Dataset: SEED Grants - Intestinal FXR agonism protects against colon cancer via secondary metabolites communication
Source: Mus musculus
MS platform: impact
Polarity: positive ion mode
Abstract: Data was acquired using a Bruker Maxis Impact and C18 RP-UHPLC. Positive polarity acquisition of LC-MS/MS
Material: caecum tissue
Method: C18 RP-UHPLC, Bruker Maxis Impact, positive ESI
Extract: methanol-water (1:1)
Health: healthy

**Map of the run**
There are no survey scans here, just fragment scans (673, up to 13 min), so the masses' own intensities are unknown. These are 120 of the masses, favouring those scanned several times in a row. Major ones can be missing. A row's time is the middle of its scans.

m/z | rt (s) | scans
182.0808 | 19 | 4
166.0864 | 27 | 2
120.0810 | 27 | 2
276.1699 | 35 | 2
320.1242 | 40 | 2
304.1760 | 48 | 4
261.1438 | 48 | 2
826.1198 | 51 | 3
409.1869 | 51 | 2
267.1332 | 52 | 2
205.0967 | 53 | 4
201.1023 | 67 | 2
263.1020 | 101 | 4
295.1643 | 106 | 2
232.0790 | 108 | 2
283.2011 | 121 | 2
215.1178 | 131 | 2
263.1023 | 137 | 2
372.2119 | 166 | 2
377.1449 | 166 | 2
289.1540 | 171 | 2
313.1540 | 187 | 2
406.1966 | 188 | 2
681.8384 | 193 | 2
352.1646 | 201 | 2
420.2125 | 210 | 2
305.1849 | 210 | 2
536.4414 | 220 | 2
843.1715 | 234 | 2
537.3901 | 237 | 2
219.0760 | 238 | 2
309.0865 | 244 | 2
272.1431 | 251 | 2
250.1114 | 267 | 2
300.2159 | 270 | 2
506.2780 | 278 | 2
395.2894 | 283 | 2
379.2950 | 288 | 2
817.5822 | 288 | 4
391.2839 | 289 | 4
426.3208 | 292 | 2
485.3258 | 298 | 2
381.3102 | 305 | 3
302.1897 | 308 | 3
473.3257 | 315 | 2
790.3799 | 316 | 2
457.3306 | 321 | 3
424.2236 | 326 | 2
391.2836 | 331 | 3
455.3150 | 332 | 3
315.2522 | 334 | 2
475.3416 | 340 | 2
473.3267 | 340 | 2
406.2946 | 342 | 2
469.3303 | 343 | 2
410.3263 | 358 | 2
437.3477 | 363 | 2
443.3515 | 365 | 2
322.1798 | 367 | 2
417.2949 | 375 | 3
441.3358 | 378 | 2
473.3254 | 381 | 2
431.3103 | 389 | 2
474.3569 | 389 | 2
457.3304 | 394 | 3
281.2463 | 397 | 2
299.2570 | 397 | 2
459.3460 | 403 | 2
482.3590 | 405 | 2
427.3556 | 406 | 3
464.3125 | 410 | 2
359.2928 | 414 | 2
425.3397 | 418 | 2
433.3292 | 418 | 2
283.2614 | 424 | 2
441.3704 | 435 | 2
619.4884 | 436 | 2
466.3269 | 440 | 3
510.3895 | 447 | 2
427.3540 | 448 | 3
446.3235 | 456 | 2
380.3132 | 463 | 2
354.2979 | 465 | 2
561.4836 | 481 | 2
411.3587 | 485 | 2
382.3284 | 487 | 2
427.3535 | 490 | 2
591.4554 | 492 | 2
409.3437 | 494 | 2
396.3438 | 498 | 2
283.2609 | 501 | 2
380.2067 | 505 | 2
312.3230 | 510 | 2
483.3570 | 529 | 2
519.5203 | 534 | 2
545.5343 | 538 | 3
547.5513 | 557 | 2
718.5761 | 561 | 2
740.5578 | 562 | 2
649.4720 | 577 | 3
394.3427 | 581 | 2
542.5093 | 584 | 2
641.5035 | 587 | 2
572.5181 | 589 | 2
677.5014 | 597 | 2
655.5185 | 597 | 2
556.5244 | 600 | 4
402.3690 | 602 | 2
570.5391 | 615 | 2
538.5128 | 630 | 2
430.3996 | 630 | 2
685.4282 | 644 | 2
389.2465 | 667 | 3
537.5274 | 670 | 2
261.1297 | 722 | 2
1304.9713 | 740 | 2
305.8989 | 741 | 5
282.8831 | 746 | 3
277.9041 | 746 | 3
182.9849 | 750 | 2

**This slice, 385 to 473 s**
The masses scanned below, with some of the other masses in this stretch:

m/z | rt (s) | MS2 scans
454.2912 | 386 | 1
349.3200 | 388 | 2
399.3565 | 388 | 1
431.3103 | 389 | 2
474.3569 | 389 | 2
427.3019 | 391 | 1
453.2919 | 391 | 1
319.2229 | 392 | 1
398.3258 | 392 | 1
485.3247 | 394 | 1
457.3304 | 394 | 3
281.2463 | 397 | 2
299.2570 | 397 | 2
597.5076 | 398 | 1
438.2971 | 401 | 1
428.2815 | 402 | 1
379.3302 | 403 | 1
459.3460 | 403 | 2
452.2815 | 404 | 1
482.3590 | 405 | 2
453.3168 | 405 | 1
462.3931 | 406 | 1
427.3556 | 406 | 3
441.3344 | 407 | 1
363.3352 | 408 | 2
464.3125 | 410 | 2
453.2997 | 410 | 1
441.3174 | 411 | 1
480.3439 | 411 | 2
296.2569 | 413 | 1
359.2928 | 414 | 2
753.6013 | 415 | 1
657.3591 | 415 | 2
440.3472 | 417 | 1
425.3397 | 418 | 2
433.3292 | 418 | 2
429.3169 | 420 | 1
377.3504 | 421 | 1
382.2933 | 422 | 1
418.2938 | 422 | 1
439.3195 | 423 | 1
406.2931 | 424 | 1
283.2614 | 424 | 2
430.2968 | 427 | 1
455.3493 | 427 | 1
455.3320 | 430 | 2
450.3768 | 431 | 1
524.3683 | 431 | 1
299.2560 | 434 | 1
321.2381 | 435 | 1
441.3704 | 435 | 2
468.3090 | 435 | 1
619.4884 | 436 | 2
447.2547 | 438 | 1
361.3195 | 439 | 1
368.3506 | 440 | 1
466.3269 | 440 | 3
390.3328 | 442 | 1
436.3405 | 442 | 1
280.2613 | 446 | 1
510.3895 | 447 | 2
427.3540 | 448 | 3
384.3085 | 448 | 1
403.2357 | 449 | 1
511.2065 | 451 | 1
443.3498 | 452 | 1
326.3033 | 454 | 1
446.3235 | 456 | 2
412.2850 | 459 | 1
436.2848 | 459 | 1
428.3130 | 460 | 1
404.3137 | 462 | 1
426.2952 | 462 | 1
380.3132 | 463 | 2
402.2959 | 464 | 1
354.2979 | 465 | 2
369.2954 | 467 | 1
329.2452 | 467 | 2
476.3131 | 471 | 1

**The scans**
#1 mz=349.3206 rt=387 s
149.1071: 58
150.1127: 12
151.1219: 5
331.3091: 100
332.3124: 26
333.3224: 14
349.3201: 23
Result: Likely formula C22H40N2O ([M+H]+, ion C22H41N2O+). Confidence 0.84.
Assigned peaks: 349.3201 = precursor; 331.3091 = C22H39N2+ (loss of H2O); 151.1219 = C9H15N2+ (loss of C13H26O); 149.1071 = C9H13N2+

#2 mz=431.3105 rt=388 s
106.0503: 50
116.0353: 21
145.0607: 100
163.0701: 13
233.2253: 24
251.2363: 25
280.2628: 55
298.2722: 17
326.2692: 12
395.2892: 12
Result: [M+H]+ of C22H42N2O6; a weak lead is N-3-hydroxy-13-methyl-hexadecanoyl glycyl-serine, CC(C)CCCCCCCCCCCC(O)CC(=O)NCC(=O)NC(CO)C(=O)O or something close to it. Confidence 0.64. Likely class: Carboxylic acids and derivatives.
Assigned peaks: 395.2892 = C22H39N2O4+ (loss of 2 H2O); 326.2692 = C19H36NO3+ (loss of C3H7NO3); 298.2722 = C18H36NO2+ (loss of C4H7NO4); 280.2628 = C18H34NO+ (loss of C4H9NO5); 251.2363 = C17H31O+ (loss of C5H12N2O5); 233.2253 = C17H29+ (loss of C5H14N2O6); 163.0701 = C5H11N2O4+; 145.0607 = C5H9N2O3+; 116.0353 = C4H6NO3+; 106.0503 = C3H8NO3+

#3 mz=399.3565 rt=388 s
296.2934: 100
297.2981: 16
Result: [M+H]+ of C23H46N2O3; probably pendecamaine, CCCCCCCCCCCCCCCC(=O)NCCC[N+](C)(C)CC(=O)[O-] or a near isomer. Confidence 0.80. Likely class: Carboxylic acids and derivatives.
Assigned peaks: 296.2934 = C19H38NO+ (loss of C4H9NO2)

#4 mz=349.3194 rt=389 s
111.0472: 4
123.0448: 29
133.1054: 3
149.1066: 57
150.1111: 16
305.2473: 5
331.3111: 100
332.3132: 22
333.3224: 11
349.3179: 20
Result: Likely formula C22H40N2O ([M+H]+, ion C22H41N2O+). This scan alone may not settle the call. Confidence 0.72.
Assigned peaks: 349.3179 = precursor; 331.3111 = C22H39N2+ (loss of H2O); 149.1066 = C9H13N2+

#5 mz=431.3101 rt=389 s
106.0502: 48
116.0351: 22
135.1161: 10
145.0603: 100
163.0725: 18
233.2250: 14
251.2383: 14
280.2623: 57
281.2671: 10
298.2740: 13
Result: [M+H]+ of C22H42N2O6; a weak lead is N-3-hydroxy-13-methyl-hexadecanoyl glycyl-serine, CC(C)CCCCCCCCCCCC(O)CC(=O)NCC(=O)NC(CO)C(=O)O or something close to it. Confidence 0.64. Likely class: Carboxylic acids and derivatives.
Assigned peaks: 298.2740 = C18H36NO2+ (loss of C4H7NO4); 280.2623 = C18H34NO+ (loss of C4H9NO5); 251.2383 = C17H31O+ (loss of C5H12N2O5); 233.2250 = C17H29+ (loss of C5H14N2O6); 145.0603 = C5H9N2O3+; 135.1161 = C10H15+; 116.0351 = C4H6NO3+; 106.0502 = C3H8NO3+

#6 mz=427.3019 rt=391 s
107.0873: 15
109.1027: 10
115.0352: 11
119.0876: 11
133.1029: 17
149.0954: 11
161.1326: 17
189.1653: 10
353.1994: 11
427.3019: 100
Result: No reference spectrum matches. No formula scored well. By mass alone: 161.1326 C12H17+.

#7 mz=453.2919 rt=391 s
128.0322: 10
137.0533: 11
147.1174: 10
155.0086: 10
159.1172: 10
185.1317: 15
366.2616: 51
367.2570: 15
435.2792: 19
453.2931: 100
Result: Comes out with scan 2, and the two masses fit one molecule, C22H42N2O6, as [M+H]+ there and [M+Na]+ here. [M+Na]+ of C22H42N2O6; a weak lead is N-3-hydroxy-13-methyl-hexadecanoyl glycyl-serine, CC(C)CCCCCCCCCCCC(O)CC(=O)NCC(=O)NC(CO)C(=O)O or something close to it. This ion alone may not settle the call. Confidence 0.56.
Assigned peaks: 453.2931 = precursor; 435.2792 = C22H40N2NaO5+ (loss of H2O); 185.1317 = C14H17+; 159.1172 = C12H15+; 155.0086 = C5H3N2O4+; 147.1174 = C11H15+; 128.0322 = C3H7NNaO3+

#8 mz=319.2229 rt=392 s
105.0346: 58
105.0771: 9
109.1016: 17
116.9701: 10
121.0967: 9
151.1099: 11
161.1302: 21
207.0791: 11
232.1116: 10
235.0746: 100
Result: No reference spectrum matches. No formula scored well. By mass alone: 109.1016 C8H13+.

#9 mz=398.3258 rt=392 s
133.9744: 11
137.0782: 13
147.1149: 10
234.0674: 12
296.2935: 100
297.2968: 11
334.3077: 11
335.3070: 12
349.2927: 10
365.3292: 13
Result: Tentative composition C23H44NO4+. Confidence 0.55.
Assigned peaks: 334.3077 = C22H40NO+ (loss of CH2O2 + H2O); 296.2935 = C19H38NO+ (loss of C4H6O3)

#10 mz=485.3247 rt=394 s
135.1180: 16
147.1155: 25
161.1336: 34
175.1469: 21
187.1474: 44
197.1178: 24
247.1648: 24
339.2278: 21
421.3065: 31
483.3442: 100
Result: The ion is C30H45O5+. This scan alone may not settle the call. Confidence 0.96.
Assigned peaks: 421.3065 = C29H41O2+ (loss of CH2O2 + H2O); 197.1178 = C11H17O3+; 187.1474 = C14H19+; 175.1469 = C13H19+; 161.1336 = C12H17+; 147.1155 = C11H15+

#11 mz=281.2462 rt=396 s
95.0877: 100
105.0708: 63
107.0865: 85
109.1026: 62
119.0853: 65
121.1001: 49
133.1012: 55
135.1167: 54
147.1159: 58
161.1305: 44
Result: The ion is C18H33O2+. Confidence 1.00. Likely class: Fatty Acyls.
Assigned peaks: 147.1159 = C11H15+; 135.1167 = C10H15+ (loss of C8H18O2); 133.1012 = C10H13+; 121.1001 = C9H13+ (loss of C9H20O2); 119.0853 = C9H11+; 107.0865 = C8H11+ (loss of C10H22O2); 105.0708 = C8H9+

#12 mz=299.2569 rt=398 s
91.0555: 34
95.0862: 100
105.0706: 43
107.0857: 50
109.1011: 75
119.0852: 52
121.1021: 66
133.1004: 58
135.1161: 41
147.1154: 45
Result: A weak lead: FA 18:1;O, C18H34O3, [M+H]+. Confidence 0.51.
Assigned peaks: 147.1154 = C11H15+; 135.1161 = C10H15+; 133.1004 = C10H13+; 121.1021 = C9H13+; 119.0852 = C9H11+; 109.1011 = C8H13+ (loss of C10H22O3); 107.0857 = C8H11+; 105.0706 = C8H9+; 95.0862 = C7H11+; 91.0555 = C7H7+

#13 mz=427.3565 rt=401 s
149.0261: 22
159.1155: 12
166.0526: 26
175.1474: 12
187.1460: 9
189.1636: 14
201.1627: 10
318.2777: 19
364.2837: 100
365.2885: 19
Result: The ion is C29H47O2+. This scan alone may not settle the call. Some main peaks are unassigned, so the spectrum may be mixed.

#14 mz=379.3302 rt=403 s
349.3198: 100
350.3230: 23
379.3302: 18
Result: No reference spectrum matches. Ranked ion formulas (unconfirmed): C23H43N2O2+ 0.68. The first would be C23H42N2O2 as [M+H]+. Precursor loses CH2O to 349.3198.

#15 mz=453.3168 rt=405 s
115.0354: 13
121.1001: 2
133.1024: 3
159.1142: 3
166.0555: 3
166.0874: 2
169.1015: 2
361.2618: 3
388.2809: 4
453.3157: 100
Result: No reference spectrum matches. No formula scored well. By mass alone: 169.1015 C13H13+.

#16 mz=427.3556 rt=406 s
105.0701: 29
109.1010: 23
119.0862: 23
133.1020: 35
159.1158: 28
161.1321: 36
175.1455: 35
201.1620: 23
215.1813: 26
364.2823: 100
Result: Tentative composition C29H47O2+. This scan alone may not settle the call. Confidence 0.76.
Assigned peaks: 201.1620 = C15H21+; 161.1321 = C12H17+; 159.1158 = C12H15+; 133.1020 = C10H13+; 119.0862 = C9H11+; 109.1010 = C8H13+; 105.0701 = C8H9+

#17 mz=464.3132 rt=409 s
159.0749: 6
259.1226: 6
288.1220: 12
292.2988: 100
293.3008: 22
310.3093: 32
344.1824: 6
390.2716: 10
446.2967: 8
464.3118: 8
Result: A weak lead: LPE O-18:2, C23H46NO6P, [M+H]+. This scan alone may not settle the call. Confidence 0.57.
Assigned peaks: 464.3118 = precursor; 310.3093 = C20H40NO+ (loss of C3H7O5P); 292.2988 = C20H38N+ (loss of C3H9O6P)

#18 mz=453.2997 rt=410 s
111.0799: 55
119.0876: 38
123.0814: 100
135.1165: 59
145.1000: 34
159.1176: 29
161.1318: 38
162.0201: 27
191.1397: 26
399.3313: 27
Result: The ion is C29H41O4+. This scan alone may not settle the call.

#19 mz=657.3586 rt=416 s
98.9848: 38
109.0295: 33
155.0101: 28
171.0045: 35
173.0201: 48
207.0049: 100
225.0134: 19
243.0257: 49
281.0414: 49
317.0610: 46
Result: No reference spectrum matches. Ranked ion formulas (unconfirmed): C35H54NaO10+ 0.10.

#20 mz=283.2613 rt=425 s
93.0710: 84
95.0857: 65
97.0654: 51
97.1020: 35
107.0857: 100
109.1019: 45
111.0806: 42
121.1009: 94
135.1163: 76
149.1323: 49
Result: The ion is C18H35O2+. Confidence 1.00. Likely class: Fatty Acyls.
Assigned peaks: 149.1323 = C11H17+; 135.1163 = C10H15+; 121.1009 = C9H13+; 111.0806 = C7H11O+ (loss of C11H24O); 109.1019 = C8H13+ (loss of C10H22O2); 107.0857 = C8H11+; 97.1020 = C7H13+ (loss of C11H22O2); 97.0654 = C6H9O+ (loss of C12H26O); 95.0857 = C7H11+ (loss of C11H24O2); 93.0710 = C7H9+

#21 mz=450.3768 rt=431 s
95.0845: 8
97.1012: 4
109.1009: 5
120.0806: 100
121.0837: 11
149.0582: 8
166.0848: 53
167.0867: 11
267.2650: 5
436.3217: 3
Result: Tentative composition C24H52NO6+. This ion alone may not settle the call. Confidence 0.68.
Assigned peaks: 166.0848 = C9H12NO2+; 149.0582 = C9H9O2+; 109.1009 = C8H13+; 97.1012 = C7H13+; 95.0845 = C7H11+

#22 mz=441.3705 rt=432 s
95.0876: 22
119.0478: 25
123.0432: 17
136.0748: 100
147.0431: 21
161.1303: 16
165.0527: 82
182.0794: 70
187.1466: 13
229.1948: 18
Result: The ion is C30H49O2+. This scan alone may not settle the call. Some main peaks are unassigned, so the spectrum may be mixed.

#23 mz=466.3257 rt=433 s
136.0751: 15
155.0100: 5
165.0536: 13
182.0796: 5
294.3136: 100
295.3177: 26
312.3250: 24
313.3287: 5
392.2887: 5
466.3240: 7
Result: Likely formula C23H48NO6P ([M+H]+, ion C23H49NO6P+). Confidence 0.95. Likely class: Glycerophospholipids.
Assigned peaks: 466.3240 = precursor; 392.2887 = C20H43NO4P+ (loss of C3H6O2); 312.3250 = C20H42NO+ (loss of C3H7O5P); 294.3136 = C20H40N+ (loss of C3H9O6P); 182.0796 = C9H12NO3+; 165.0536 = C9H9O3+; 155.0100 = C3H8O5P+; 136.0751 = C8H10NO+
Candidates for C23H48NO6P [M+H]+, with the chance of each: 0.09 CCCCCCCCC=CCCCCCCCCNCCOP(=O)(O)OCC(O)CO (in silico); 0.91 none of these

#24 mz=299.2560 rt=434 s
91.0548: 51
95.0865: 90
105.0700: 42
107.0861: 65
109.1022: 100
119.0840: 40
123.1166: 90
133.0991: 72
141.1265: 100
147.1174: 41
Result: Tentatively 10-Oxooctadecanoic acid, CCCCCCCCC(=O)CCCCCCCCC(=O)O (C18H34O3, [M+H]+). Confidence 0.62.
Assigned peaks: 147.1174 = C11H15+; 141.1265 = C9H17O+ (loss of C9H18O2); 123.1166 = C9H15+ (loss of C9H20O3); 119.0840 = C9H11+; 109.1022 = C8H13+ (loss of C10H22O3); 107.0861 = C8H11+; 105.0700 = C8H9+; 95.0865 = C7H11+; 91.0548 = C7H7+
Candidates for C18H34O3 [M+H]+, with the chance of each: 0.62 10-Oxooctadecanoic acid, CCCCCCCCC(=O)CCCCCCCCC(=O)O; 0.38 none of these

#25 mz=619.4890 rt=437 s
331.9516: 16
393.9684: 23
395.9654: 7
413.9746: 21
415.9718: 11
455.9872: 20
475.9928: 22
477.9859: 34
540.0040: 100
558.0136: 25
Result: Elutes with scan 24, and the two masses fit one molecule, C18H34O3, as [M+H]+ there and [2M+Na]+ here. So this ion is probably C36H68NaO6+.

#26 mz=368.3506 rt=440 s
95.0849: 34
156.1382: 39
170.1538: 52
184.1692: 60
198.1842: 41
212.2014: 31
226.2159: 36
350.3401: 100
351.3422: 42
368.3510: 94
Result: Likely formula C23H45NO2 ([M+H]+, ion C23H46NO2+). Confidence 0.93. Likely class: Fatty Acyls.
Assigned peaks: 368.3510 = precursor; 350.3401 = C23H44NO+ (loss of H2O); 226.2159 = C14H28NO+ (loss of C9H18O); 212.2014 = C13H26NO+ (loss of C10H20O); 198.1842 = C12H24NO+ (loss of C11H22O); 184.1692 = C11H22NO+ (loss of C12H24O); 170.1538 = C10H20NO+ (loss of C13H26O); 156.1382 = C9H18NO+; 95.0849 = C7H11+
Candidates for C23H45NO2 [M+H]+, with the chance of each: 0.08 CCCCCNC(=O)CCCCCCCC=CCCCCCCCCO (in silico); 0.92 none of these

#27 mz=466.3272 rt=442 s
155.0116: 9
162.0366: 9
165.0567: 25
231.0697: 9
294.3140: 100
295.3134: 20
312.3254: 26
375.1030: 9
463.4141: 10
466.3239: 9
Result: A weak lead: LPE O-18:1, C23H48NO6P, [M+H]+. Confidence 0.59.
Assigned peaks: 466.3239 = precursor; 312.3254 = C20H42NO+ (loss of C3H7O5P); 294.3140 = C20H40N+ (loss of C3H9O6P)

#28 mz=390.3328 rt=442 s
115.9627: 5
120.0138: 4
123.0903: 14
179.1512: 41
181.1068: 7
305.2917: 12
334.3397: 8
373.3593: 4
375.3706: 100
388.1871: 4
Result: Comes out with scan 26, and the two masses fit one molecule, C23H45NO2, as [M+H]+ there and [M+Na]+ here. So this ion is probably C23H45NNaO2+.

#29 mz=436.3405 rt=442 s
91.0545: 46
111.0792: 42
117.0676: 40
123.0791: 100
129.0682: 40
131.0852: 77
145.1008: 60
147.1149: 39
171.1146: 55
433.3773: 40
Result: Likely formula C26H42O4 ([M+NH4]+, ion C26H46NO4+).

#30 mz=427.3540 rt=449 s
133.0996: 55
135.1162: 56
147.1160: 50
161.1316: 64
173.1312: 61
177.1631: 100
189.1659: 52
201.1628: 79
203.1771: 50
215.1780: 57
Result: The ion is C29H47O2+. Confidence 0.98. Likely class: Prenol lipids. This scan alone may not settle the call.
Assigned peaks: 215.1780 = C16H23+; 201.1628 = C15H21+; 177.1631 = C13H21+; 173.1312 = C13H17+; 161.1316 = C12H17+; 147.1160 = C11H15+; 135.1162 = C10H15+; 133.0996 = C10H13+

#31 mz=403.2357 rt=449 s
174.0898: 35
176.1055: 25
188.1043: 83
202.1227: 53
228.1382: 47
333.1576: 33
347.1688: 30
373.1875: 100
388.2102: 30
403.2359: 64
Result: Possibly a dimer of the ion at 202.1227. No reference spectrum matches. Ranked ion formulas (unconfirmed): C18H35N4O4S+ 0.18.

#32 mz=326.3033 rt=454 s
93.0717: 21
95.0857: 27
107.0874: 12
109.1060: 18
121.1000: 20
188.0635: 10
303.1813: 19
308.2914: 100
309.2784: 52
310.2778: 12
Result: The ion is C20H40NO2+.

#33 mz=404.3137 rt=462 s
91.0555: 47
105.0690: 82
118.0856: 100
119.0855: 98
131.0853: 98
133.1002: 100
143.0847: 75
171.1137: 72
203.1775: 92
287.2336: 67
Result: Likely formula C25H41NO3 ([M+H]+, ion C25H42NO3+). Confidence 0.97. Likely class: Carboxylic acids and derivatives.
Assigned peaks: 203.1775 = C15H23+; 143.0847 = C11H11+; 133.1002 = C10H13+; 131.0853 = C10H11+; 119.0855 = C9H11+; 118.0856 = C5H12NO2+; 105.0690 = C8H9+; 91.0555 = C7H7+

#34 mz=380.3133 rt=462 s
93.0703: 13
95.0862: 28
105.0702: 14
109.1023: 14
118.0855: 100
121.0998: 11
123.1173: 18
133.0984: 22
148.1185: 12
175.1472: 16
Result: Probably FA 18:2 amide of valine, C23H41NO3, as [M+H]+. Confidence 0.84.
Assigned peaks: 175.1472 = C13H19+; 123.1173 = C9H15+; 121.0998 = C9H13+; 118.0855 = C5H12NO2+; 109.1023 = C8H13+; 105.0702 = C8H9+; 95.0862 = C7H11+; 93.0703 = C7H9+

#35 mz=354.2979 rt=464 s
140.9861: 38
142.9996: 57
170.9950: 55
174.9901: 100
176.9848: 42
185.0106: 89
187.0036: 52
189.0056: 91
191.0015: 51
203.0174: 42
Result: Tentative composition C21H40NO3+. This scan alone may not settle the call. Some main peaks are unassigned, so the spectrum may be mixed.

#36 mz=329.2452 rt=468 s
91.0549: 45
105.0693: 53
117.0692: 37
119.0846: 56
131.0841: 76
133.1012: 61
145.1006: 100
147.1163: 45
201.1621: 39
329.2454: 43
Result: Level 3: C22H32O2 | [M+H]+ | FA 22:6 or isomer. Compound class: fatty acid.
Assigned peaks: 329.2454 = precursor; 201.1621 = C15H21+ (loss of C7H12O2); 147.1163 = C11H15+ (loss of C11H18O2); 145.1006 = C11H13+ (loss of C11H20O2); 133.1012 = C10H13+ (loss of C12H20O2); 131.0841 = C10H11+ (loss of C12H22O2); 119.0846 = C9H11+; 117.0692 = C9H9+; 105.0693 = C8H9+; 91.0549 = C7H7+

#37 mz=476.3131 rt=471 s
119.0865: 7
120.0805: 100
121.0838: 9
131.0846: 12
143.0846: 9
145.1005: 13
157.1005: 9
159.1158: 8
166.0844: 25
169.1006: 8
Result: Lipid FA 22:6 amide of phenylalanine (C31H41NO3, [M+H]+), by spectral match. The chain is known only by its carbons and double bonds. (N-acyl amide).
Assigned peaks: 169.1006 = C13H13+; 159.1158 = C12H15+; 157.1005 = C12H13+; 145.1005 = C11H13+; 143.0846 = C11H11+; 131.0846 = C10H11+; 120.0805 = C8H10N+; 119.0865 = C9H11+

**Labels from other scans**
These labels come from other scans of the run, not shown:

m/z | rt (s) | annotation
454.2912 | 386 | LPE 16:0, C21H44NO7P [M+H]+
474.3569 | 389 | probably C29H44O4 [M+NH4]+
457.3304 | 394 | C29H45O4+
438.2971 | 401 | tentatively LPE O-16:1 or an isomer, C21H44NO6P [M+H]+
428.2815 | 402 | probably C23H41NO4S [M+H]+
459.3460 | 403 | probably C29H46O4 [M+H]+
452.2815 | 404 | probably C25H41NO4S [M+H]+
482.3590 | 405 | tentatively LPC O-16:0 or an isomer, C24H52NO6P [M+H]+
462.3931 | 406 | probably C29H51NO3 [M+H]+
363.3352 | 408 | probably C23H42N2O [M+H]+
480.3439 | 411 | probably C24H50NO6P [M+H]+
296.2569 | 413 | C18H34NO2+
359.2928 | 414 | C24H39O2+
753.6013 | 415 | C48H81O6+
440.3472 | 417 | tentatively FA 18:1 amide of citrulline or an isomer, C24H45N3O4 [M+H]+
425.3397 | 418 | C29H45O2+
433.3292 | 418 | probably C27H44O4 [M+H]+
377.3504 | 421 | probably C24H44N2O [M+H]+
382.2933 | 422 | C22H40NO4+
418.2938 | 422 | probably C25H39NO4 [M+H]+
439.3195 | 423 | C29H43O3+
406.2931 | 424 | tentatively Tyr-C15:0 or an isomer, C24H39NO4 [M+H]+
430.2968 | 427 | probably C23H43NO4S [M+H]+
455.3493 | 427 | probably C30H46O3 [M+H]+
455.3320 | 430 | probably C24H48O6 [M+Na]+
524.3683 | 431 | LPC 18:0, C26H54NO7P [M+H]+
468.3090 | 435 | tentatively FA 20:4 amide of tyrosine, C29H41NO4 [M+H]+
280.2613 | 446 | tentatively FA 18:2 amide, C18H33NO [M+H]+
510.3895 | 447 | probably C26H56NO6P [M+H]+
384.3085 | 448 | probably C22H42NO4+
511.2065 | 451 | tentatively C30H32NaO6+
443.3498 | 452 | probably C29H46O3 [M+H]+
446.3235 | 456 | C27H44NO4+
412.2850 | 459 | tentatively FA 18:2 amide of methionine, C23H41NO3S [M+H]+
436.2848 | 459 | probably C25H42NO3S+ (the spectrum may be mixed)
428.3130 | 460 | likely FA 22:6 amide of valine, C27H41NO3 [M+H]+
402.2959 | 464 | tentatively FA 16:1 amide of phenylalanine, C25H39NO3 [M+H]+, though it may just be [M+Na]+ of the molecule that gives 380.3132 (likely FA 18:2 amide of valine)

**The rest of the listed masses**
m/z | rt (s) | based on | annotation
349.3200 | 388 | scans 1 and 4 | probably C22H40N2O [M+H]+
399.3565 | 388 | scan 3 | likely pendecamaine or an isomer, C23H46N2O3 [M+H]+, usually a lab contaminant
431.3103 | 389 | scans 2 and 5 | tentatively N-3-hydroxy-13-methyl-hexadecanoyl glycyl-serine or an isomer, C22H42N2O6 [M+H]+
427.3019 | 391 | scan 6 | not assigned
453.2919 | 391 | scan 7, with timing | probably [M+Na]+ of the molecule that gives 431.3103 (C22H42N2O6)
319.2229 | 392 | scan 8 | not assigned
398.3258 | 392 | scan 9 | tentatively C23H44NO4+
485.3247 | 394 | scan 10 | probably C30H45O5+
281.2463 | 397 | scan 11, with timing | probably [M+H-H2O]+ of the molecule that gives 299.2570 (tentatively FA 18:1;O)
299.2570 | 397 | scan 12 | tentatively FA 18:1;O, C18H34O3 [M+H]+
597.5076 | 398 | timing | probably [2M+H]+ of the molecule that gives 299.2570 (tentatively FA 18:1;O)
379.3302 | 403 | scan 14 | not assigned
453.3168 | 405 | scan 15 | not assigned
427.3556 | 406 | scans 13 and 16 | probably C29H47O2+ (the spectrum may be mixed)
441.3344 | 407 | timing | probably [M+H-H2O]+ of the molecule that gives 459.3460 (C29H46O4)
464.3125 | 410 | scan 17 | tentatively LPE O-18:2, C23H46NO6P [M+H]+
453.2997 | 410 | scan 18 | probably C29H41O4+
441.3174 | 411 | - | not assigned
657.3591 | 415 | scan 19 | not assigned
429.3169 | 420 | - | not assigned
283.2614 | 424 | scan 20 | C18H35O2+
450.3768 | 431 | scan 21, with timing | probably [M+NH4]+ of the molecule that gives 455.3320 (C24H48O6)
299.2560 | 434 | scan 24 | tentatively 10-Oxooctadecanoic acid, C18H34O3 [M+H]+
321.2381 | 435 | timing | probably [M+Na]+ of the molecule that gives 299.2560 (tentatively 10-Oxooctadecanoic acid)
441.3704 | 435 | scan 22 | probably C30H49O2+ (the spectrum may be mixed)
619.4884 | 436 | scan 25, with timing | probably [2M+Na]+ of the molecule that gives 299.2560 (tentatively 10-Oxooctadecanoic acid)
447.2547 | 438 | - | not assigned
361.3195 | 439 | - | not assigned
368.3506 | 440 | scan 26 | probably C23H45NO2 [M+H]+
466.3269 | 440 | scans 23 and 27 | tentatively LPE O-18:1, C23H48NO6P [M+H]+
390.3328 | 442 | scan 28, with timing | probably [M+Na]+ of the molecule that gives 368.3506 (C23H45NO2)
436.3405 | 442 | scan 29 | probably C26H42O4 [M+NH4]+
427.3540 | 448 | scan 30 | probably C29H47O2+
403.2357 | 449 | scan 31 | not assigned
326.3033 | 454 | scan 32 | probably C20H40NO2+
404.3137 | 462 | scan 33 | probably C25H41NO3 [M+H]+
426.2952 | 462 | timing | probably [M+Na]+ of the molecule that gives 404.3137 (C25H41NO3)
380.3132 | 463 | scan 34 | likely FA 18:2 amide of valine, C23H41NO3 [M+H]+
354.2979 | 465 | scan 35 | tentatively C21H40NO3+ (the spectrum may be mixed)
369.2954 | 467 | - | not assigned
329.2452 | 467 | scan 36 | tentatively FA 22:6 or an isomer, C22H32O2 [M+H]+
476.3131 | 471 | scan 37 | putatively FA 22:6 amide of phenylalanine, C31H41NO3 [M+H]+

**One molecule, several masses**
- At 389 s, 2 masses probably come from one molecule, tentatively N-3-hydroxy-13-methyl-hexadecanoyl glycyl-serine or an isomer (C22H42N2O6): 431.3103 [M+H]+ and 453.2919 [M+Na]+.
- At 397 s, 3 masses probably come from one molecule, tentatively FA 18:1;O (C18H34O3): 299.2570 [M+H]+, 281.2463 [M+H-H2O]+ and 597.5076 [2M+H]+.
- At 403 s, 2 masses probably come from one molecule, C29H46O4: 459.3460 [M+H]+ and 441.3344 [M+H-H2O]+.
- At 430 s, 2 masses probably come from one molecule, C24H48O6: 455.3320 [M+Na]+ and 450.3768 [M+NH4]+.
- At 434 s, 3 masses probably come from one molecule, tentatively 10-Oxooctadecanoic acid (C18H34O3): 299.2560 [M+H]+, 321.2381 [M+Na]+ and 619.4884 [2M+Na]+.
- At 440 s, 2 masses probably come from one molecule, C23H45NO2: 368.3506 [M+H]+ and 390.3328 [M+Na]+.
- At 462 s, 2 masses probably come from one molecule, C25H41NO3: 404.3137 [M+H]+ and 426.2952 [M+Na]+.